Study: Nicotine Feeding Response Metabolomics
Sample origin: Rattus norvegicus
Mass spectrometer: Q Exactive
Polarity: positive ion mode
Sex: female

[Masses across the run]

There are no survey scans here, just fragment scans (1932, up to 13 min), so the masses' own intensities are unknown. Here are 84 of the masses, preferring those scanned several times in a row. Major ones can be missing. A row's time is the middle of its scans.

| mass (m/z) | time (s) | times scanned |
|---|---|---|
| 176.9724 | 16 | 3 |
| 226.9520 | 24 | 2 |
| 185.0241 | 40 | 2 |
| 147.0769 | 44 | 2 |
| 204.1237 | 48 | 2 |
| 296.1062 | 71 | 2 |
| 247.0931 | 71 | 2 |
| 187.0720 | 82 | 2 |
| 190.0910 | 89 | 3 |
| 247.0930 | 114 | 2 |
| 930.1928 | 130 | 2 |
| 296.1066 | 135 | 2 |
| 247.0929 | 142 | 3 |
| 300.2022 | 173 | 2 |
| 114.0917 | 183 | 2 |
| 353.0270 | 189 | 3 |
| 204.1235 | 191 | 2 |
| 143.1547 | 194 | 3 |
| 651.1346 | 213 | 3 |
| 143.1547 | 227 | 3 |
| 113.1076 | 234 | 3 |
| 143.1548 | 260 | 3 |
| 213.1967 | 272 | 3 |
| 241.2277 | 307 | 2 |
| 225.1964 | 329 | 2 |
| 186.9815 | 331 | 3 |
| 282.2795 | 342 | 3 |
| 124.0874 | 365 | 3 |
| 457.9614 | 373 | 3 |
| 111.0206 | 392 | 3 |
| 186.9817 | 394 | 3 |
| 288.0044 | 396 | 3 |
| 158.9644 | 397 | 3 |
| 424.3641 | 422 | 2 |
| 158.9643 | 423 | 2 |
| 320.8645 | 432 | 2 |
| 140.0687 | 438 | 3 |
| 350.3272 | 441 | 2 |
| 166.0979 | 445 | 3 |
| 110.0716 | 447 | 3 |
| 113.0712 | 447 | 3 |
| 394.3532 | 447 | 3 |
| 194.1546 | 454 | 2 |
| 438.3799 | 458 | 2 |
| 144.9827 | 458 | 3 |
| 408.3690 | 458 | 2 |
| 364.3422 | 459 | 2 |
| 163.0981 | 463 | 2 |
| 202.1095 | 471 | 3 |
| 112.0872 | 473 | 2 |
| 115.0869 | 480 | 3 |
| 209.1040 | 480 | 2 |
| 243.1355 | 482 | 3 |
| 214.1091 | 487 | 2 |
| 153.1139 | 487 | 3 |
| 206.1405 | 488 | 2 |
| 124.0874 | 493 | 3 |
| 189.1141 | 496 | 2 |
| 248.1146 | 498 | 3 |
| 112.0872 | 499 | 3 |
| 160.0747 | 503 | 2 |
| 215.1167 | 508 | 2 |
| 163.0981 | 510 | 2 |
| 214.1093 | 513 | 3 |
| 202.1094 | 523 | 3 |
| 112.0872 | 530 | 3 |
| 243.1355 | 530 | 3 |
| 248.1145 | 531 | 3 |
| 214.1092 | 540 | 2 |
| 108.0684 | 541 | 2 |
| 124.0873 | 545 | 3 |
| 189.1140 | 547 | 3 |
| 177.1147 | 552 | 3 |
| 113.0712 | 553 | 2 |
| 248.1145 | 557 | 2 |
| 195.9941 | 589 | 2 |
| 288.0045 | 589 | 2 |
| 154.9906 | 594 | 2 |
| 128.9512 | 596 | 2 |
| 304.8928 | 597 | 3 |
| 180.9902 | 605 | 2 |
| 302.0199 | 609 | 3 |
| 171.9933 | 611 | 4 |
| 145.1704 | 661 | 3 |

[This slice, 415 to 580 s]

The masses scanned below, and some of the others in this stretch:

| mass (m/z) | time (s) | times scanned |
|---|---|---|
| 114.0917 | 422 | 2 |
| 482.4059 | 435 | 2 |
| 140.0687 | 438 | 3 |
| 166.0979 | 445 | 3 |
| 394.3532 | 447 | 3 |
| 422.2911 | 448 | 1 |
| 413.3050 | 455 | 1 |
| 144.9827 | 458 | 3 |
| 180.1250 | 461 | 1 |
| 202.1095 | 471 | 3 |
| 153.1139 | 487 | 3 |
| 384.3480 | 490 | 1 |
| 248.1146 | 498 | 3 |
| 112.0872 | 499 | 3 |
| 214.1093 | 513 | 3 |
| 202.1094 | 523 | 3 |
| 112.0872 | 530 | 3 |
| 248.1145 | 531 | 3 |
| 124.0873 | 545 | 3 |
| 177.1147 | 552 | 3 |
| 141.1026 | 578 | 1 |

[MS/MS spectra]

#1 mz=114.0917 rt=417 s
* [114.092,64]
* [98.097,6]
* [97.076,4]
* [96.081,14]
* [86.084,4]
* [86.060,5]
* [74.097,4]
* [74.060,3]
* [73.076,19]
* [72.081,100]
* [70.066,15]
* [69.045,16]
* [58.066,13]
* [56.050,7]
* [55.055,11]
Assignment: Composition C6H12NO+; not identified further.
Annotated peaks: 55.055 = C4H7+ (loss of C2H5NO); 56.050 = C3H6N+ (loss of C3H6O); 58.066 = C3H8N+ (loss of C3H4O); 70.066 = C4H8N+ (loss of C2H4O); 72.081 = C4H10N+ (loss of C2H2O); 86.060 = C4H8NO+ (loss of C2H4); 96.081 = C6H10N+ (loss of H2O); 114.092 = precursor

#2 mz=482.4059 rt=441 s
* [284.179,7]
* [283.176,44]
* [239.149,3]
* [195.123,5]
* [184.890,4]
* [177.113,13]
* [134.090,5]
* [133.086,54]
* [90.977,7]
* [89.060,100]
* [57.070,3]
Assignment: C25H56NO7+; most likely C25H52O7 as [M+NH4]+. No structure assigned. Class: Organooxygen compounds.
Chance of each structure for C25H52O7 [M+NH4]+: CCCCCCCCCCCCCOCCOCCOCCOCCOCCOCCO: 0.28; CCCCCCCCCCCC(C)OCCOCCOCCOCCOCCOCCO (in silico): 0.06; other: 0.66
Annotated peaks: 195.123 = C8H19O5+; 283.176 = C12H27O7+ (loss of C13H29N)

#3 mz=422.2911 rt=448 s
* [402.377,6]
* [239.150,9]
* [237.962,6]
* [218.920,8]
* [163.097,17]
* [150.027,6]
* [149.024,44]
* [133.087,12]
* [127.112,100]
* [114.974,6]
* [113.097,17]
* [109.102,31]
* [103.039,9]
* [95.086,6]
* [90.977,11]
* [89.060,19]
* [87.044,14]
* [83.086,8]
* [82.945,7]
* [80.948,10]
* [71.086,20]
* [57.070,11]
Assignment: Composition C24H40NO5+; not identified further.
Chance of each structure for C24H36O5 [M+NH4]+: CCCCC(CC)COC(=O)c1ccccc1C(=O)OCC(CC)CCC(C)=O (in silico): 0.11; other: 0.89
Annotated peaks: 57.070 = C4H9+; 71.086 = C5H11+; 83.086 = C6H11+; 87.044 = C4H7O2+; 95.086 = C7H11+; 103.039 = C4H7O3+; 109.102 = C8H13+; 113.097 = C7H13O+; 127.112 = C8H15O+; 149.024 = C8H5O3+; 163.097 = C7H15O4+

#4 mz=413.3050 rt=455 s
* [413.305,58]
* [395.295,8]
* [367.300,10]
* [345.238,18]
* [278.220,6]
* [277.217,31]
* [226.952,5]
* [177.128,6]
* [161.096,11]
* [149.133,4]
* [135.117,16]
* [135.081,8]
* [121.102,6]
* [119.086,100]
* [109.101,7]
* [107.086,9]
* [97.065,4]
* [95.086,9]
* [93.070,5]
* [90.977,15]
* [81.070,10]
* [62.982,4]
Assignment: Tentative composition C27H41O3+.
Annotated peaks: 81.070 = C6H9+; 93.070 = C7H9+; 95.086 = C7H11+; 97.065 = C6H9O+; 107.086 = C8H11+; 109.101 = C8H13+; 119.086 = C9H11+; 121.102 = C9H13+; 135.081 = C9H11O+; 135.117 = C10H15+; 149.133 = C11H17+; 161.096 = C11H13O+; 177.128 = C12H17O+; 277.217 = C18H29O2+ (loss of C9H12O); 367.300 = C26H39O+ (loss of CH2O2); 395.295 = C27H39O2+ (loss of H2O); 413.305 = precursor

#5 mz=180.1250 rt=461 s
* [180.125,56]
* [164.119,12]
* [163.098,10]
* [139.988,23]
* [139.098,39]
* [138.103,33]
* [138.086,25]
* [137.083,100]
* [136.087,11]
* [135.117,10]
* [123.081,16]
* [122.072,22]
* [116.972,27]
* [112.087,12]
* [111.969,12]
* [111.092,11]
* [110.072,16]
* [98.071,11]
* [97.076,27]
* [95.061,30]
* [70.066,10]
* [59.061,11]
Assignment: Composition C8H14N5+; not identified further.
Annotated peaks: 59.061 = C2H7N2+ (loss of C6H7N3); 70.066 = C4H8N+ (loss of C4H6N4); 95.061 = C5H7N2+ (loss of C3H7N3); 97.076 = C5H9N2+ (loss of C3H5N3); 98.071 = C4H8N3+ (loss of C4H6N2); 110.072 = C5H8N3+ (loss of C3H6N2); 111.092 = C6H11N2+ (loss of C2H3N3); 112.087 = C5H10N3+ (loss of C3H4N2); 122.072 = C6H8N3+ (loss of C2H6N2); 136.087 = C7H10N3+ (loss of CH4N2); 137.083 = C6H9N4+ (loss of C2H5N); 138.103 = C7H12N3+ (loss of CH2N2); 139.098 = C6H11N4+ (loss of C2H3N); 163.098 = C8H11N4+ (loss of NH3); 180.125 = precursor

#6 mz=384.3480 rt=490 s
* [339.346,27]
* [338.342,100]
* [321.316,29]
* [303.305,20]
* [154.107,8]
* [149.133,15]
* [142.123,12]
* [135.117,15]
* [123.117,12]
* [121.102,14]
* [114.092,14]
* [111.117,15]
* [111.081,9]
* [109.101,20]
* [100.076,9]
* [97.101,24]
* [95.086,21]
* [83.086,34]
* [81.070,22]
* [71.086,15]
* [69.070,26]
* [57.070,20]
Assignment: C23H46NO3+; most likely C23H45NO3 as [M+H]+. No structure assigned.
Annotated peaks: 57.070 = C4H9+; 69.070 = C5H9+; 71.086 = C5H11+; 81.070 = C6H9+; 83.086 = C6H11+; 95.086 = C7H11+; 97.101 = C7H13+; 100.076 = C5H10NO+; 109.101 = C8H13+; 111.081 = C7H11O+; 111.117 = C8H15+; 114.092 = C6H12NO+; 121.102 = C9H13+; 123.117 = C9H15+; 135.117 = C10H15+; 142.123 = C8H16NO+; 149.133 = C11H17+; 303.305 = C22H39+; 321.316 = C22H41O+ (loss of CH5NO2); 338.342 = C22H44NO+ (loss of CH2O2)

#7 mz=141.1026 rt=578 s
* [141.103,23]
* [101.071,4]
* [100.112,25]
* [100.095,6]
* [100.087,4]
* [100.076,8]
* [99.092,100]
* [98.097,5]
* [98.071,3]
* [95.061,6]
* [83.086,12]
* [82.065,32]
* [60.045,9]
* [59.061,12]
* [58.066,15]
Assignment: Composition C7H13N2O+; not identified further.
Annotated peaks: 58.066 = C3H8N+ (loss of C4H5NO); 59.061 = C2H7N2+ (loss of C5H6O); 60.045 = C2H6NO+ (loss of C5H7N); 82.065 = C5H8N+ (loss of C2H5NO); 83.086 = C6H11+ (loss of CH2N2O); 95.061 = C5H7N2+ (loss of C2H6O); 98.097 = C6H12N+ (loss of HNCO); 99.092 = C5H11N2+ (loss of C2H2O); 100.076 = C5H10NO+ (loss of C2H3N); 141.103 = precursor

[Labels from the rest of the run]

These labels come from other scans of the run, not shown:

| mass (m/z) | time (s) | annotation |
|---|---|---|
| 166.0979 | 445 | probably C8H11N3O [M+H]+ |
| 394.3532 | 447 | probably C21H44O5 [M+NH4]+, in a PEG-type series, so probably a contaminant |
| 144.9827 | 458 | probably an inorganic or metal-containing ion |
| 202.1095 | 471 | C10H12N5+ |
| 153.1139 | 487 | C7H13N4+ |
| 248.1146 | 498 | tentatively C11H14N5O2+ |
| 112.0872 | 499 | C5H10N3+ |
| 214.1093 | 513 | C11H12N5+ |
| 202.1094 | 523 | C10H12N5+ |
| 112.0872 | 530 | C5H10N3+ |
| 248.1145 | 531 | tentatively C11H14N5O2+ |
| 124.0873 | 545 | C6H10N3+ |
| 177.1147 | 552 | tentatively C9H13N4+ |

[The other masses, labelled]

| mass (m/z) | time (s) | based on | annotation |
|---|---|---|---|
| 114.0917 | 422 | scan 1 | C6H12NO+ |
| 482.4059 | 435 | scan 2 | probably C25H52O7 [M+NH4]+, in a PEG-type series, so probably a contaminant |
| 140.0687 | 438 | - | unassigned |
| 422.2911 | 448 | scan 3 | C24H40NO5+ |
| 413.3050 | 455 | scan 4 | tentatively C27H41O3+ |
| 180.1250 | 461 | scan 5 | C8H14N5+ |
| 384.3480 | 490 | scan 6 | probably C23H45NO3 [M+H]+ |
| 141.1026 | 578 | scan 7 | C7H13N2O+ |